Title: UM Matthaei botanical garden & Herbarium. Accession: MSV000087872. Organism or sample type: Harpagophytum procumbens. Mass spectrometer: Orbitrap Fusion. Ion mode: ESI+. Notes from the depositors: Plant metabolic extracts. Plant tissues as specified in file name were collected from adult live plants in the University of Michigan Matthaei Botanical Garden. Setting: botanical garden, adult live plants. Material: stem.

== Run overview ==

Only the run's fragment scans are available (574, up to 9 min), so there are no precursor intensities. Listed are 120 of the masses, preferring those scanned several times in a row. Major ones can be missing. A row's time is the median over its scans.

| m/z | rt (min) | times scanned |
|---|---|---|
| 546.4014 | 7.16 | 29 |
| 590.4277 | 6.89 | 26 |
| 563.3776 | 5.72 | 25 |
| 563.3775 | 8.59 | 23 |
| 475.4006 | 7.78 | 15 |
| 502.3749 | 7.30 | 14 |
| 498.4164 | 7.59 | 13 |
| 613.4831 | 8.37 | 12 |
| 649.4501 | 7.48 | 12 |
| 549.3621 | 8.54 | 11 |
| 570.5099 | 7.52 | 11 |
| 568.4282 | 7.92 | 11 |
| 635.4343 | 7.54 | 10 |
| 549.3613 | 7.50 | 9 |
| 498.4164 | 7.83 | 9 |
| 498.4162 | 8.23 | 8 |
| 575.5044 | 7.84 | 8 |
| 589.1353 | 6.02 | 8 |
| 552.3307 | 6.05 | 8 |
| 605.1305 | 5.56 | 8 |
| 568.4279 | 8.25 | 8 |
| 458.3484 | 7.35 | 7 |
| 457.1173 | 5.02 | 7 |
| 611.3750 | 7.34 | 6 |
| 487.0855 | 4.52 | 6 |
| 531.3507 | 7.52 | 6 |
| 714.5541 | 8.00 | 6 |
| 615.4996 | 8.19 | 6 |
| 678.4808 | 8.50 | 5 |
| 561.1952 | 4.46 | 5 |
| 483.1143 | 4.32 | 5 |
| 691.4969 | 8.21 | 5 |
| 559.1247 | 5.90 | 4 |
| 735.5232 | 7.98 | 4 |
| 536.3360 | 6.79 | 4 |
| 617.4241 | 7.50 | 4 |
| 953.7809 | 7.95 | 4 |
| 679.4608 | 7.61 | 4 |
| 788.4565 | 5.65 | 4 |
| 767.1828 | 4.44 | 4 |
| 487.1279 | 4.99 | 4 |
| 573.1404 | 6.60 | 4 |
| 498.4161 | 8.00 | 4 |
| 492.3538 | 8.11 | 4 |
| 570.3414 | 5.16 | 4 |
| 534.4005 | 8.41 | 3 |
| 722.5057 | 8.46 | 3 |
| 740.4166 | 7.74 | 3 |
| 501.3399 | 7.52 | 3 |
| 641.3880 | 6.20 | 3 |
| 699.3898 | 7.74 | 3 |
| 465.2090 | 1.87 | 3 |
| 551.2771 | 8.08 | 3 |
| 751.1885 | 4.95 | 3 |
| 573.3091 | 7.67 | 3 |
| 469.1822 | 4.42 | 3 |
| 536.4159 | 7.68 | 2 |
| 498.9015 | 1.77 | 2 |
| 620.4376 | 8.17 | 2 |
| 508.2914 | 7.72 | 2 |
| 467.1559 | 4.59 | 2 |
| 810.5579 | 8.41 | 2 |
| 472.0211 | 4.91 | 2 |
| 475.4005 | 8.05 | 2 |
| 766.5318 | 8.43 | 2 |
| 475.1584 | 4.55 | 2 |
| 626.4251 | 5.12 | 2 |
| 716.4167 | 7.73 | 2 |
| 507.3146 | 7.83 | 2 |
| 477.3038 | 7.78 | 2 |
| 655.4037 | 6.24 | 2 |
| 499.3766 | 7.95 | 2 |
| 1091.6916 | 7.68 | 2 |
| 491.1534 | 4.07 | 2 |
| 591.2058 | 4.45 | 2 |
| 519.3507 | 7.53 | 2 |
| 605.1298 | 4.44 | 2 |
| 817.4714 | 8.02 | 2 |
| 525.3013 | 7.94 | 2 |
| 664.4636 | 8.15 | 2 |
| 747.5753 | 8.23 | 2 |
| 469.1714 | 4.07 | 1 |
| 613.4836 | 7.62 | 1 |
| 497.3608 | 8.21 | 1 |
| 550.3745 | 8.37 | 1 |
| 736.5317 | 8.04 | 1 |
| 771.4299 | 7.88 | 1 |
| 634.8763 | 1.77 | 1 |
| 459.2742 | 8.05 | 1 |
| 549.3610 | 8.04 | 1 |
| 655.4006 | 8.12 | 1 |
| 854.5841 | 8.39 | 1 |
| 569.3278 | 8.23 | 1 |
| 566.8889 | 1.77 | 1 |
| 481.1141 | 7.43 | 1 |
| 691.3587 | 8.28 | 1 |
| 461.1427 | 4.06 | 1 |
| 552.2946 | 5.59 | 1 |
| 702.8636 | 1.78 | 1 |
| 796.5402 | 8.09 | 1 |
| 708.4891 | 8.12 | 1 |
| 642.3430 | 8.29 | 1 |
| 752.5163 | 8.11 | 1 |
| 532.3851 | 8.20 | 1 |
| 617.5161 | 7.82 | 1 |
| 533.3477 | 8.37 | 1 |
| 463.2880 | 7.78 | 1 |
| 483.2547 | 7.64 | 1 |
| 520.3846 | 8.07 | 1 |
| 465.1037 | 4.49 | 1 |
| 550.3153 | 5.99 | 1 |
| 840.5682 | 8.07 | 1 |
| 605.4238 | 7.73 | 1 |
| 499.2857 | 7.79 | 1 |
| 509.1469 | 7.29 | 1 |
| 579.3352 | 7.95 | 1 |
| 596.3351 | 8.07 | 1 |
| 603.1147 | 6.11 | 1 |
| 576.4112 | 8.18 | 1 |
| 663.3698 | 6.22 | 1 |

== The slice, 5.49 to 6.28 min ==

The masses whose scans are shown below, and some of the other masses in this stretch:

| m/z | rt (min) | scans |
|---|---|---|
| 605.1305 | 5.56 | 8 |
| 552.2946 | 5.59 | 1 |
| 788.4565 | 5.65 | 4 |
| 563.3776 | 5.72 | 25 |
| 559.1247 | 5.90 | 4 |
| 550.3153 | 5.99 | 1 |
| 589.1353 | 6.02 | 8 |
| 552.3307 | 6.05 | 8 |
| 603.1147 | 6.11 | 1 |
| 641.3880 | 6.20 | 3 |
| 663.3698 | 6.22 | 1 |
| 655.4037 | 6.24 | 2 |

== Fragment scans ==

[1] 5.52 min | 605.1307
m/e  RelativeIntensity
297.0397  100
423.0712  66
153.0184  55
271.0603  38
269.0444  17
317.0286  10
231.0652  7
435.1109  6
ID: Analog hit: Kolaflavanone | COc1ccc(C2Oc3c(c(O)cc(O)c3C3C(=O)c4c(O)cc(O)cc4OC3c3ccc(O)cc3)C(=O)C2O)cc1O | [M+H]+ | delta +15.9949 | +O. So [M+H]+ of C31H24O13. Most simply an extra oxygen (hydroxylated or oxidized form), position undetermined.
Fragment ions: 423.0712 = C22H15O9+; 317.0286 = C15H9O8+; 297.0397 = C16H9O6+; 271.0603 = C15H11O5+; 269.0444 = C15H9O5+; 231.0652 = C13H11O4+; 153.0184 = C7H5O4+

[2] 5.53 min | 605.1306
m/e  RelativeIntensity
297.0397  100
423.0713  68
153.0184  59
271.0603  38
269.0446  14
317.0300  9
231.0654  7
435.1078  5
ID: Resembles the [M+H]+ spectrum of Kolaflavanone (COc1ccc(C2Oc3c(c(O)cc(O)c3C3C(=O)c4c(O)cc(O)cc4OC3c3ccc(O)cc3)C(=O)C2O)cc1O, m/z 589.1341); the precursor differs by +O. Ion C31H25O13+, neutral C31H24O13. Suggests an extra oxygen (hydroxylated or oxidized form).
Fragment ions: 435.1078 = C24H19O8+; 423.0713 = C22H15O9+; 317.0300 = C15H9O8+; 297.0397 = C16H9O6+; 271.0603 = C15H11O5+; 269.0446 = C15H9O5+; 231.0654 = C13H11O4+; 153.0184 = C7H5O4+

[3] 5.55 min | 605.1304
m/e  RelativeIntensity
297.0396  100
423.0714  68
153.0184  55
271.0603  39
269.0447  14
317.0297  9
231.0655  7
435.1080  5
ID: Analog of Kolaflavanone (COc1ccc(C2Oc3c(c(O)cc(O)c3C3C(=O)c4c(O)cc(O)cc4OC3c3ccc(O)cc3)C(=O)C2O)cc1O); mass difference +15.9949, +O. Ion C31H25O13+, neutral C31H24O13. Probably an extra oxygen (hydroxylated or oxidized form); the site is not known.
Fragment ions: 435.1080 = C24H19O8+; 423.0714 = C22H15O9+; 317.0297 = C15H9O8+; 297.0396 = C16H9O6+; 271.0603 = C15H11O5+; 269.0447 = C15H9O5+; 231.0655 = C13H11O4+; 153.0184 = C7H5O4+

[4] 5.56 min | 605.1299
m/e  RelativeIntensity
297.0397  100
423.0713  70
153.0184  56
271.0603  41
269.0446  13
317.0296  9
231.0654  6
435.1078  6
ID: Level 3: related to the [M+H]+ ion of Kolaflavanone, COc1ccc(C2Oc3c(c(O)cc(O)c3C3C(=O)c4c(O)cc(O)cc4OC3c3ccc(O)cc3)C(=O)C2O)cc1O, with +O (+15.9949 Da). That gives C31H24O13 ([M+H]+). Likely change: an extra oxygen (hydroxylated or oxidized form).
Fragment ions: 435.1078 = C24H19O8+; 423.0713 = C22H15O9+; 317.0296 = C15H9O8+; 297.0397 = C16H9O6+; 271.0603 = C15H11O5+; 269.0446 = C15H9O5+; 231.0654 = C13H11O4+; 153.0184 = C7H5O4+

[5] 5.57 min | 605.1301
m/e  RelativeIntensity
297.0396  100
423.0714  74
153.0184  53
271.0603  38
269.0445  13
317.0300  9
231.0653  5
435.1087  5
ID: Level 3: related to the [M+H]+ ion of Kolaflavanone, COc1ccc(C2Oc3c(c(O)cc(O)c3C3C(=O)c4c(O)cc(O)cc4OC3c3ccc(O)cc3)C(=O)C2O)cc1O, with +O (+15.9949 Da). That gives C31H24O13 ([M+H]+). Reads as an extra oxygen (hydroxylated or oxidized form).
Fragment ions: 435.1087 = C24H19O8+; 423.0714 = C22H15O9+; 317.0300 = C15H9O8+; 297.0396 = C16H9O6+; 271.0603 = C15H11O5+; 269.0445 = C15H9O5+; 231.0653 = C13H11O4+; 153.0184 = C7H5O4+

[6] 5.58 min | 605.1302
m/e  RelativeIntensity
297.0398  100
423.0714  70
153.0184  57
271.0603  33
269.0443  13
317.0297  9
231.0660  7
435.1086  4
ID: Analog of Kolaflavanone (COc1ccc(C2Oc3c(c(O)cc(O)c3C3C(=O)c4c(O)cc(O)cc4OC3c3ccc(O)cc3)C(=O)C2O)cc1O); mass difference +15.9949, +O. So [M+H]+ of C31H24O13. Probably an extra oxygen (hydroxylated or oxidized form); the site is not known. The scaffold is a hypothesis.
Fragment ions: 435.1086 = C24H19O8+; 423.0714 = C22H15O9+; 317.0297 = C15H9O8+; 297.0398 = C16H9O6+; 271.0603 = C15H11O5+; 269.0443 = C15H9O5+; 231.0660 = C13H11O4+; 153.0184 = C7H5O4+

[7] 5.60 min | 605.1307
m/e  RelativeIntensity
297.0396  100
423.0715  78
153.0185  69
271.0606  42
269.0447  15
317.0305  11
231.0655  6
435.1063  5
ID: C31H25O13+; most likely C31H24O13 as [M+H]+. No structure assigned.
Fragment ions: 435.1063 = C24H19O8+; 423.0715 = C22H15O9+; 317.0305 = C15H9O8+; 297.0396 = C16H9O6+; 271.0606 = C15H11O5+; 269.0447 = C15H9O5+; 231.0655 = C13H11O4+; 153.0185 = C7H5O4+
Structure candidates for C31H24O13 [M+H]+, most likely first: COc1c(O)cc(C2Oc3c(c(O)cc(O)c3C3C(=O)c4c(O)cc(O)cc4OC3c3ccc(O)cc3)C(=O)C2O)cc1O (in silico): 14%; COc1cc(C2Oc3c(c(O)cc(O)c3C3C(=O)c4c(O)cc(O)cc4OC3c3ccc(O)cc3)C(=O)C2O)cc(O)c1O (in silico): 4%; Taiwaniaflavone, COc1ccc(C2Oc3cc(O)cc(O)c3C(=O)C2c2c(O)cc(O)c3c2OC(c2ccc(O)c(O)c2)C(O)C3=O)cc1O: 3%; none of these: 79%

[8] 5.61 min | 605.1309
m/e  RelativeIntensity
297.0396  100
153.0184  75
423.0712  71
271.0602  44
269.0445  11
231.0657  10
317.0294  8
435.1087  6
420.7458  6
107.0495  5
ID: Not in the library, but it fragments like Kolaflavanone (COc1ccc(C2Oc3c(c(O)cc(O)c3C3C(=O)c4c(O)cc(O)cc4OC3c3ccc(O)cc3)C(=O)C2O)cc1O) offset by +15.9949 = +O. Formula C31H24O13, [M+H]+. Probably an extra oxygen (hydroxylated or oxidized form); the site is not known. The link is tentative.
Fragment ions: 435.1087 = C24H19O8+; 423.0712 = C22H15O9+; 317.0294 = C15H9O8+; 297.0396 = C16H9O6+; 271.0602 = C15H11O5+; 269.0445 = C15H9O5+; 231.0657 = C13H11O4+; 153.0184 = C7H5O4+; 107.0495 = C7H7O+

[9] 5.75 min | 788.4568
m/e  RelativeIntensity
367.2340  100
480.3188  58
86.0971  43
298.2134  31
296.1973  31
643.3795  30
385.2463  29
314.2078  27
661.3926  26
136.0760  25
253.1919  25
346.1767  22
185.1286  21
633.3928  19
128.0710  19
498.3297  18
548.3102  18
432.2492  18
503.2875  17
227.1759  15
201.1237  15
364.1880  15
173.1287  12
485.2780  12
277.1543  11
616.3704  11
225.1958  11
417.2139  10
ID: Low-mass fragments fit 136.0760 C8H10NO+, 128.0710 C6H10NO2+, 86.0971 C5H12N+. Commonly read as 136.0760 (tyrosine immonium), 86.0971 (leucine or isoleucine immonium), though other structures fit.

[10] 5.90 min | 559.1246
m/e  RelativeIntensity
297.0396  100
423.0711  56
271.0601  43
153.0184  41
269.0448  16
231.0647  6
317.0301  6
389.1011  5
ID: [M+H]+ of C30H22O11; probably Garcinia biflavonoid 1, O=C1c2c(O)cc(O)c(C3C(=O)c4c(O)cc(O)cc4OC3c3ccc(O)cc3)c2OC(c2ccc(O)cc2)C1O or a near isomer.
Fragment ions: 423.0711 = C22H15O9+; 389.1011 = C23H17O6+; 317.0301 = C15H9O8+; 297.0396 = C16H9O6+; 271.0601 = C15H11O5+; 269.0448 = C15H9O5+; 231.0647 = C13H11O4+; 153.0184 = C7H5O4+
Structure candidates for C30H22O11 [M+H]+, most likely first: Garcinia biflavonoid 1, O=C1c2c(O)cc(O)c(C3C(=O)c4c(O)cc(O)cc4OC3c3ccc(O)cc3)c2OC(c2ccc(O)cc2)C1O: 27%; O=C1CC(c2ccc(O)c(O)c2)Oc2c1c(O)cc(O)c2C1C(=O)c2c(O)cc(O)cc2OC1c1ccc(O)cc1: 16%; O=C1c2c(O)cc(O)cc2OC(c2ccc(O)cc2)C1c1c(O)cc2c(c1O)C(=O)C(O)(Cc1ccc(O)cc1)O2: 4%; O=C(C(O)=Cc1ccc(O)cc1)c1c(O)cc(O)c(C2C(=O)c3c(O)cc(O)cc3OC2c2ccc(O)cc2)c1O: 3%; none of these: 50%

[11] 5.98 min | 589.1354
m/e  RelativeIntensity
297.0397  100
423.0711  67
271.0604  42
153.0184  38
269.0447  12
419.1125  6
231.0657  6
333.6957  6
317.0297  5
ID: Level 2: Kolaflavanone | C31H24O12 | [M+H]+ | COc1ccc(C2Oc3c(c(O)cc(O)c3C3C(=O)c4c(O)cc(O)cc4OC3c3ccc(O)cc3)C(=O)C2O)cc1O.
Fragment ions: 423.0711 = C22H15O9+; 419.1125 = C24H19O7+; 317.0297 = C15H9O8+; 297.0397 = C16H9O6+; 271.0604 = C15H11O5+ (*C1C(=O)c2c(O)cc(O)cc2OC1c1ccc(O)cc1); 269.0447 = C15H9O5+; 231.0657 = C13H11O4+; 153.0184 = C7H5O4+

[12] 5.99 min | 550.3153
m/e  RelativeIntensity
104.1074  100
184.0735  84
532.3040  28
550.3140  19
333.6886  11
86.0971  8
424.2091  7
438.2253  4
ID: The ion is C26H49NO9P+.
Fragment ions: 550.3140 = precursor; 532.3040 = C26H47NO8P+ loss of H2O; 438.2253 = C19H37NO8P+; 424.2091 = C18H35NO8P+; 184.0735 = C5H15NO4P+; 104.1074 = C5H14NO+; 86.0971 = C5H12N+

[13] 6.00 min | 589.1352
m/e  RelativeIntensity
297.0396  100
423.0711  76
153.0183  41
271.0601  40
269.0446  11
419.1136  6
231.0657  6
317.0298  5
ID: Neutral formula C31H24O12 ([M+H]+); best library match Kolaflavanone, SMILES COc1ccc(C2Oc3c(c(O)cc(O)c3C3C(=O)c4c(O)cc(O)cc4OC3c3ccc(O)cc3)C(=O)C2O)cc1O. Isomers are not excluded.
Fragment ions: 423.0711 = C22H15O9+; 419.1136 = C24H19O7+; 317.0298 = C15H9O8+; 297.0396 = C16H9O6+; 271.0601 = C15H11O5+ (*C1C(=O)c2c(O)cc(O)cc2OC1c1ccc(O)cc1); 269.0446 = C15H9O5+; 231.0657 = C13H11O4+; 153.0183 = C7H5O4+

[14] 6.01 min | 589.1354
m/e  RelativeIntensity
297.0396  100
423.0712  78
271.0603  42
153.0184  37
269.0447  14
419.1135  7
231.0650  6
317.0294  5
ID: Neutral formula C31H24O12 ([M+H]+); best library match Kolaflavanone, SMILES COc1ccc(C2Oc3c(c(O)cc(O)c3C3C(=O)c4c(O)cc(O)cc4OC3c3ccc(O)cc3)C(=O)C2O)cc1O.
Fragment ions: 423.0712 = C22H15O9+; 419.1135 = C24H19O7+; 317.0294 = C15H9O8+; 297.0396 = C16H9O6+; 271.0603 = C15H11O5+ (*C1C(=O)c2c(O)cc(O)cc2OC1c1ccc(O)cc1); 269.0447 = C15H9O5+; 231.0650 = C13H11O4+; 153.0184 = C7H5O4+

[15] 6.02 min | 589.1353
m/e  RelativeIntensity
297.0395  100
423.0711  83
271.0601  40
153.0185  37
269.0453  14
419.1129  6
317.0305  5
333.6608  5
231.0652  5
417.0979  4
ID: Putatively Kolaflavanone (C31H24O12, [M+H]+): COc1ccc(C2Oc3c(c(O)cc(O)c3C3C(=O)c4c(O)cc(O)cc4OC3c3ccc(O)cc3)C(=O)C2O)cc1O Stereochemistry is not determined.
Fragment ions: 423.0711 = C22H15O9+; 419.1129 = C24H19O7+; 317.0305 = C15H9O8+; 297.0395 = C16H9O6+; 271.0601 = C15H11O5+ (*C1C(=O)c2c(O)cc(O)cc2OC1c1ccc(O)cc1); 269.0453 = C15H9O5+; 231.0652 = C13H11O4+; 153.0185 = C7H5O4+

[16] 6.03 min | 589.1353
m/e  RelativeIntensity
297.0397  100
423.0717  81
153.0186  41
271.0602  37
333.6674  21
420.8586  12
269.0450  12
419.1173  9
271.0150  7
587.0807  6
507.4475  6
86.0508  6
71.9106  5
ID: Formula C31H24O12, ion [M+H]+. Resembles Kolaflavanone (COc1ccc(C2Oc3c(c(O)cc(O)c3C3C(=O)c4c(O)cc(O)cc4OC3c3ccc(O)cc3)C(=O)C2O)cc1O) but not peak for peak; possibly an isomer.
Fragment ions: 423.0717 = C22H15O9+; 297.0397 = C16H9O6+; 271.0602 = C15H11O5+; 269.0450 = C15H9O5+; 153.0186 = C7H5O4+

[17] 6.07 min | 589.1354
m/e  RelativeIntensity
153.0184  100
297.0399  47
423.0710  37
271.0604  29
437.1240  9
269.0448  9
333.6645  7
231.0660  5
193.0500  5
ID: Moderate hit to Kolaflavanone, COc1ccc(C2Oc3c(c(O)cc(O)c3C3C(=O)c4c(O)cc(O)cc4OC3c3ccc(O)cc3)C(=O)C2O)cc1O; C31H24O12 as [M+H]+. The formula is firmer than the structure.
Fragment ions: 423.0710 = C22H15O9+; 297.0399 = C16H9O6+; 271.0604 = C15H11O5+; 269.0448 = C15H9O5+; 231.0660 = C13H11O4+; 153.0184 = C7H5O4+

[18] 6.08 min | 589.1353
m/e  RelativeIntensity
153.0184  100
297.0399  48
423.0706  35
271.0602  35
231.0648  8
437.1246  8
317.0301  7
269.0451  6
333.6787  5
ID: Tentative: Kolaflavanone (C31H24O12, [M+H]+), C1(c2ccc(O)cc2)Oc2cc(O)cc(O)c2C(=O)C1c1c(O)cc(O)c2c1OC(c1ccc(OC)c(O)c1)C(O)C2=O, or a close isomer.
Fragment ions: 423.0706 = C22H15O9+; 317.0301 = C15H9O8+; 297.0399 = C16H9O6+; 271.0602 = C15H11O5+; 269.0451 = C15H9O5+; 231.0648 = C13H11O4+; 153.0184 = C7H5O4+

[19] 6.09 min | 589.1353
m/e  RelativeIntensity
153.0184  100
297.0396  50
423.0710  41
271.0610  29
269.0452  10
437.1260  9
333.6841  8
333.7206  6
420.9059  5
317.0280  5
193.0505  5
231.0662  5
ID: Tentative: Kolaflavanone (C31H24O12, [M+H]+), COc1ccc(C2Oc3c(c(O)cc(O)c3C3C(=O)c4c(O)cc(O)cc4OC3c3ccc(O)cc3)C(=O)C2O)cc1O, or a close isomer.
Fragment ions: 423.0710 = C22H15O9+; 317.0280 = C15H9O8+; 297.0396 = C16H9O6+; 271.0610 = C15H11O5+; 269.0452 = C15H9O5+; 231.0662 = C13H11O4+; 153.0184 = C7H5O4+

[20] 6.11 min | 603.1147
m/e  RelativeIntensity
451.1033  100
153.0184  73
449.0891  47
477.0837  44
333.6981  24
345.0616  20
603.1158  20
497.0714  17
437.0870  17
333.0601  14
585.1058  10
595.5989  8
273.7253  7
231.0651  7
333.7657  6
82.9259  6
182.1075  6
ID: C31H23O13+; most likely C31H22O13 as [M+H]+. No structure assigned.
Fragment ions: 603.1158 = precursor; 585.1058 = C31H21O12+ loss of H2O; 497.0714 = C24H17O12+; 477.0837 = C25H17O10+; 451.1033 = C24H19O9+; 449.0891 = C24H17O9+; 437.0870 = C23H17O9+; 345.0616 = C17H13O8+; 333.0601 = C16H13O8+; 231.0651 = C13H11O4+; 153.0184 = C7H5O4+

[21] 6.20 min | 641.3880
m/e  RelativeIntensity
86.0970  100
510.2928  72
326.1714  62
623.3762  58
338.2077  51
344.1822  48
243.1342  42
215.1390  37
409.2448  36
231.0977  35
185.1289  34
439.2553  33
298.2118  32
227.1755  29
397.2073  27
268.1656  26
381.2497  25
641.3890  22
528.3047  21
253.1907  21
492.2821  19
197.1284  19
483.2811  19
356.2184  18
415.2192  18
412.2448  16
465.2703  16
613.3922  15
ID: C30H53N6O9+; most likely C30H52N6O9 as [M+H]+. No structure assigned.
Fragment ions: 641.3890 = precursor; 623.3762 = C30H51N6O8+ loss of H2O; 613.3922 = C29H53N6O8+ loss of CO; 510.2928 = C24H40N5O7+; 492.2821 = C24H38N5O6+; 483.2811 = C23H39N4O7+; 465.2703 = C23H37N4O6+; 439.2553 = C21H35N4O6+; 415.2192 = C18H31N4O7+; 412.2448 = C20H34N3O6+; 397.2073 = C18H29N4O6+; 356.2184 = C17H30N3O5+; 344.1822 = C15H26N3O6+; 338.2077 = C17H28N3O4+; 326.1714 = C15H24N3O5+; 298.2118 = C15H28N3O3+; 268.1656 = C13H22N3O3+; 253.1907 = C14H25N2O2+; 243.1342 = C11H19N2O4+; 231.0977 = C9H15N2O5+; 227.1755 = C12H23N2O2+; 215.1390 = C10H19N2O3+; 197.1284 = C10H17N2O2+; 185.1289 = C9H17N2O2+; 86.0970 = C5H12N+

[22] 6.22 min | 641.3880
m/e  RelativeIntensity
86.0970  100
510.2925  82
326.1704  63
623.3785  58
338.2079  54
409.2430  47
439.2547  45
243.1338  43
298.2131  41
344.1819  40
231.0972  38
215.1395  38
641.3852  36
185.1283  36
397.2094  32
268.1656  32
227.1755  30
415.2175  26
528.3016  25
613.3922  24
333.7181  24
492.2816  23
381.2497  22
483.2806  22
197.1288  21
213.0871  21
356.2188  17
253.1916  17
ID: C30H53N6O9+; most likely C30H52N6O9 as [M+H]+. No structure assigned.
Fragment ions: 641.3852 = precursor; 623.3785 = C30H51N6O8+ loss of H2O; 613.3922 = C29H53N6O8+ loss of CO; 528.3016 = C24H42N5O8+; 510.2925 = C24H40N5O7+; 492.2816 = C24H38N5O6+; 483.2806 = C23H39N4O7+; 439.2547 = C21H35N4O6+; 415.2175 = C18H31N4O7+; 397.2094 = C18H29N4O6+; 356.2188 = C17H30N3O5+; 344.1819 = C15H26N3O6+; 338.2079 = C17H28N3O4+; 326.1704 = C15H24N3O5+; 298.2131 = C15H28N3O3+; 268.1656 = C13H22N3O3+; 253.1916 = C14H25N2O2+; 243.1338 = C11H19N2O4+; 231.0972 = C9H15N2O5+; 227.1755 = C12H23N2O2+; 215.1395 = C10H19N2O3+; 213.0871 = C9H13N2O4+; 197.1288 = C10H17N2O2+; 185.1283 = C9H17N2O2+; 86.0970 = C5H12N+

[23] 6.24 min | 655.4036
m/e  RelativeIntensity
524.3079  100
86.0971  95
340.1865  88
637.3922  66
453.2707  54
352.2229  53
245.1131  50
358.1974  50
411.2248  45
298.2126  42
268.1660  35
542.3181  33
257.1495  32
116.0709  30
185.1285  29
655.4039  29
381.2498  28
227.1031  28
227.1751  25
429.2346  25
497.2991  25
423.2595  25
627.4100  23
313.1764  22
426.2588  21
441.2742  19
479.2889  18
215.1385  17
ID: Neutral losses: H2O to 637.3922, CO to 627.4100. Low-mass fragments fit 116.0709 C5H10NO2+, 86.0971 C5H12N+. Commonly read as 86.0971 (leucine or isoleucine immonium), though other structures fit.

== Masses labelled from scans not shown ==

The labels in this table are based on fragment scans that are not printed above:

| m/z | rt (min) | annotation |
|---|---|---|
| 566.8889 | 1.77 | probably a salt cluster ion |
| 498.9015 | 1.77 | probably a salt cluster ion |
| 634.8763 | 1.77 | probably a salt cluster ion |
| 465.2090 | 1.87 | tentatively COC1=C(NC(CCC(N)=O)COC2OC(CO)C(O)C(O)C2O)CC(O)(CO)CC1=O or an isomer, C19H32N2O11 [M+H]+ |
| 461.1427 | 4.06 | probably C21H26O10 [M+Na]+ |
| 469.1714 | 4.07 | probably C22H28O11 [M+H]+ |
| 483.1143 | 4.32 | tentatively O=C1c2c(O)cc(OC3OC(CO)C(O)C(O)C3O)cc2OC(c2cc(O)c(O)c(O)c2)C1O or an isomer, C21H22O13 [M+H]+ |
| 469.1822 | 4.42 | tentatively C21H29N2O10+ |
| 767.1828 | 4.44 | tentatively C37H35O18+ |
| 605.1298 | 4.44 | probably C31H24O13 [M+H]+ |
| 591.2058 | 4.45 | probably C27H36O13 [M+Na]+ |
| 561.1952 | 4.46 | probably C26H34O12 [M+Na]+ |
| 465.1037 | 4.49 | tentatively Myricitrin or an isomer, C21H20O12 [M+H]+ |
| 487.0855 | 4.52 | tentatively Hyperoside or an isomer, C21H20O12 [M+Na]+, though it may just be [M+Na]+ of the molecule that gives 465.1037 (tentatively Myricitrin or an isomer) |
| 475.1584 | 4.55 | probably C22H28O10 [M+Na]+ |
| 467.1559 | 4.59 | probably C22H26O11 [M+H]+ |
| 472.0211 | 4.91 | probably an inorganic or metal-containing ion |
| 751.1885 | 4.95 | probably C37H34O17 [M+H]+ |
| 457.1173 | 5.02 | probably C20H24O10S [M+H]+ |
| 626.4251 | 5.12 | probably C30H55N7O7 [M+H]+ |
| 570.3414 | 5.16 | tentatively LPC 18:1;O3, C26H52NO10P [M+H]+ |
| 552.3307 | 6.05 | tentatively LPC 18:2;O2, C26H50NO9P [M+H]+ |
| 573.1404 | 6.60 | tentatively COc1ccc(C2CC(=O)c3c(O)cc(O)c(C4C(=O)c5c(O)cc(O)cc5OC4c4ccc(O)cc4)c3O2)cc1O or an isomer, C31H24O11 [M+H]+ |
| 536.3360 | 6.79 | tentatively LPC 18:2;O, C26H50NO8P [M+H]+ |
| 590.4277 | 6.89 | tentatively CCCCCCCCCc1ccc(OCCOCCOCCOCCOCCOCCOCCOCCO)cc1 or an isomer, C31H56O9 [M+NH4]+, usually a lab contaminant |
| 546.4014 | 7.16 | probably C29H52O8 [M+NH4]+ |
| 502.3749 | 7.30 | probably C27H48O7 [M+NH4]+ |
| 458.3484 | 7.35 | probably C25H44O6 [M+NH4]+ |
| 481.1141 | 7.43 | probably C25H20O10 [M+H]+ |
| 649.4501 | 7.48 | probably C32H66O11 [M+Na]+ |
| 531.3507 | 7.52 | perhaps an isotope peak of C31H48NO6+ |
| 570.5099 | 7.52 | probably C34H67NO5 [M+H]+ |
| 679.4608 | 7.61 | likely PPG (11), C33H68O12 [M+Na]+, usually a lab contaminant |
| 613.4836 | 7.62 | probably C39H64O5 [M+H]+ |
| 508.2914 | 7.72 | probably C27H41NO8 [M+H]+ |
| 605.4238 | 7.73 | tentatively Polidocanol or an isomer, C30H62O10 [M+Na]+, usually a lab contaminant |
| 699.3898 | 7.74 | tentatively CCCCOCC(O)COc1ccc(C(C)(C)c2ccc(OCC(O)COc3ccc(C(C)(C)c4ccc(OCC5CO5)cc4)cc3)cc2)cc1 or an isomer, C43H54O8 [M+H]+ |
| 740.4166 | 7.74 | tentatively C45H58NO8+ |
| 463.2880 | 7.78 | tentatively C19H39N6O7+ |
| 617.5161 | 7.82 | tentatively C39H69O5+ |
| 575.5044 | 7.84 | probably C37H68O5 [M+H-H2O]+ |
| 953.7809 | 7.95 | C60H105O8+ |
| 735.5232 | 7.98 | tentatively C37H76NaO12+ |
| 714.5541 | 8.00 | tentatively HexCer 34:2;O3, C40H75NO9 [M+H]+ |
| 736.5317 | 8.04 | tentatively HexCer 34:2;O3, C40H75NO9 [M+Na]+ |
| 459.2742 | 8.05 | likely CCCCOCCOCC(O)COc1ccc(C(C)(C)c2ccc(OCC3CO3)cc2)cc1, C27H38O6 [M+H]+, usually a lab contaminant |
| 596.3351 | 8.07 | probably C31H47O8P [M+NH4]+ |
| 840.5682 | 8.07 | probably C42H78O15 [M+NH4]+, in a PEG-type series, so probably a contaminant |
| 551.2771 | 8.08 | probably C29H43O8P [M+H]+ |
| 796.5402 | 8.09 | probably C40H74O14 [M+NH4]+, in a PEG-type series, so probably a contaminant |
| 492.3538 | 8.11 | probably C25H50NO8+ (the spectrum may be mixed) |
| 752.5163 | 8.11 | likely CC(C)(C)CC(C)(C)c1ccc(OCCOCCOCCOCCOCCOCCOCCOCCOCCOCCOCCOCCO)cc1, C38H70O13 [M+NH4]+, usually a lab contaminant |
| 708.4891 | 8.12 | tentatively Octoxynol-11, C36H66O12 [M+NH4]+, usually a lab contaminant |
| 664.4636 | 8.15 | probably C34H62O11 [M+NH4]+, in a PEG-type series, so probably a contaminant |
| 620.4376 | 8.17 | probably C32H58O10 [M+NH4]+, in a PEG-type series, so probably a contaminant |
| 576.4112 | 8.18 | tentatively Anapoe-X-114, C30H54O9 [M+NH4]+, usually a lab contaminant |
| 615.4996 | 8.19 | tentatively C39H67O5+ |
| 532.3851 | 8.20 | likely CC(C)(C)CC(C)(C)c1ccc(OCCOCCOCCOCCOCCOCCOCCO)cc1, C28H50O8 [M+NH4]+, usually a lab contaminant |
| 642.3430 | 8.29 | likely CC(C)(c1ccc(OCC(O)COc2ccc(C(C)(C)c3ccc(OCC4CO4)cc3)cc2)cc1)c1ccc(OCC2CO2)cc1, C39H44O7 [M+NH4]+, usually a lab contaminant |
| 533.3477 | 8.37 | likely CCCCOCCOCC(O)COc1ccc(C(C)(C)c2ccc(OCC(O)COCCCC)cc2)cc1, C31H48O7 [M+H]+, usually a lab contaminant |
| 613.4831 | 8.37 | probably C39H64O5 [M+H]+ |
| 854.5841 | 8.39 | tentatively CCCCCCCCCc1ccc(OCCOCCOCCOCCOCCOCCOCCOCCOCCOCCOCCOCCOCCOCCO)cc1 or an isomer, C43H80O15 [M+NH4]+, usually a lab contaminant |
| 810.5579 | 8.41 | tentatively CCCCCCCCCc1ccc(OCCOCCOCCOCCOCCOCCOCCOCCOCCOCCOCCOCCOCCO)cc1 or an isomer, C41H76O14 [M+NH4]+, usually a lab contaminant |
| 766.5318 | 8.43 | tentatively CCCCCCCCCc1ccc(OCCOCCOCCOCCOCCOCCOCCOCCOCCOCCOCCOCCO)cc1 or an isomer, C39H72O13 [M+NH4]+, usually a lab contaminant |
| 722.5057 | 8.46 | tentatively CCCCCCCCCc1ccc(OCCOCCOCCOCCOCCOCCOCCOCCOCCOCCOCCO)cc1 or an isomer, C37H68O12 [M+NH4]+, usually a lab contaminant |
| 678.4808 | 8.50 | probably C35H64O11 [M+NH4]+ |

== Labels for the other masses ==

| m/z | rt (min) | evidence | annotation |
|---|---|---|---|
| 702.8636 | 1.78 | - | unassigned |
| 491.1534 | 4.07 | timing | probably [M+Na]+ of the molecule that gives 469.1714 (C22H28O11) |
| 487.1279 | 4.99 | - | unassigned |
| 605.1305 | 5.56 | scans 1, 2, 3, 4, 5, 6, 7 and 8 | probably C31H24O13 [M+H]+ |
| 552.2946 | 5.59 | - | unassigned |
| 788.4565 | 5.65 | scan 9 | unassigned |
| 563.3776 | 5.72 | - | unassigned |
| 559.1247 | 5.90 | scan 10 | likely Garcinia biflavonoid 1 or an isomer, C30H22O11 [M+H]+ |
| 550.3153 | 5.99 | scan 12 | C26H49NO9P+ |
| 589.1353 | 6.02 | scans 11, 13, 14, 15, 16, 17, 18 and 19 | putatively Kolaflavanone, C31H24O12 [M+H]+ |
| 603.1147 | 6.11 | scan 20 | probably C31H22O13 [M+H]+ |
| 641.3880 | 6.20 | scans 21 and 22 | probably C30H52N6O9 [M+H]+ |
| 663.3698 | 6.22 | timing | probably [M+Na]+ of the molecule that gives 641.3880 (C30H52N6O9) |
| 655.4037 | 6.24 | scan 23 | unassigned |
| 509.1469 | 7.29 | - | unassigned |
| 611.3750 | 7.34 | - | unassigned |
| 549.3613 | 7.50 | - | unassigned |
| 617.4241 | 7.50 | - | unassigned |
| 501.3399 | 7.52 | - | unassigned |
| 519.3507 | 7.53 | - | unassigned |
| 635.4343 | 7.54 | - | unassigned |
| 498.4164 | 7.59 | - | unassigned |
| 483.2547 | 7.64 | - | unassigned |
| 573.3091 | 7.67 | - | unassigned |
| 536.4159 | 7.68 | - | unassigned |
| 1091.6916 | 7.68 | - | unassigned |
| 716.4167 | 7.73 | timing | probably [M+NH4]+ of the molecule that gives 699.3898 (C43H54O8) |
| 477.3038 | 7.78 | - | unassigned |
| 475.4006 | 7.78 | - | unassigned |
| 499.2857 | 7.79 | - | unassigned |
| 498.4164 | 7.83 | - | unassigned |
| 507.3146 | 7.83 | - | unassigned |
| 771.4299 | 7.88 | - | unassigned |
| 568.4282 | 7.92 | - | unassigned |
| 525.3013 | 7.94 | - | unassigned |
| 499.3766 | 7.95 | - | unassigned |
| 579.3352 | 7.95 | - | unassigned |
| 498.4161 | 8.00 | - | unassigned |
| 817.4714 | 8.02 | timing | probably [M+K]+ of the molecule that gives 796.5402 (C40H74O14), in a PEG-type series, so probably a contaminant |
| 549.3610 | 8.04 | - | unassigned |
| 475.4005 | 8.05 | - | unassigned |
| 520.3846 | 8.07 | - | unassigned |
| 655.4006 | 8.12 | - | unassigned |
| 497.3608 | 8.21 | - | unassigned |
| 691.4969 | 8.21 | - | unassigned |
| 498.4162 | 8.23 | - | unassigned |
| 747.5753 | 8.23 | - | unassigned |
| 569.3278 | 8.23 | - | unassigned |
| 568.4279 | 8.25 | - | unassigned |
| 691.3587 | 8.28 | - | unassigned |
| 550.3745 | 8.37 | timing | probably [M+NH4]+ of the molecule that gives 533.3477 (C31H48O7), usually a lab contaminant |
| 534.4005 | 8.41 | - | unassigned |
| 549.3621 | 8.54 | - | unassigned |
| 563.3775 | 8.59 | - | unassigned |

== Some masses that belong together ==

- At 4.07 min, 2 masses probably come from one molecule, C22H28O11: 469.1714 [M+H]+ and 491.1534 [M+Na]+.
- At 6.20 min, 2 masses probably come from one molecule, C30H52N6O9: 641.3880 [M+H]+ and 663.3698 [M+Na]+.
- At 7.74 min, 2 masses probably come from one molecule, tentatively CCCCOCC(O)COc1ccc(C(C)(C)c2ccc(OCC(O)COc3ccc(C(C)(C)c4ccc(OCC5CO5)cc4)cc3)cc2)cc1 or an isomer (C43H54O8): 699.3898 [M+H]+ and 716.4167 [M+NH4]+.
- At 8.09 min, 2 masses probably come from one molecule, C40H74O14, in a PEG-type series, so probably a contaminant: 796.5402 [M+NH4]+ and 817.4714 [M+K]+.
- At 8.37 min, 2 masses probably come from one molecule, likely CCCCOCCOCC(O)COc1ccc(C(C)(C)c2ccc(OCC(O)COCCCC)cc2)cc1 (C31H48O7), usually a lab contaminant: 533.3477 [M+H]+ and 550.3745 [M+NH4]+.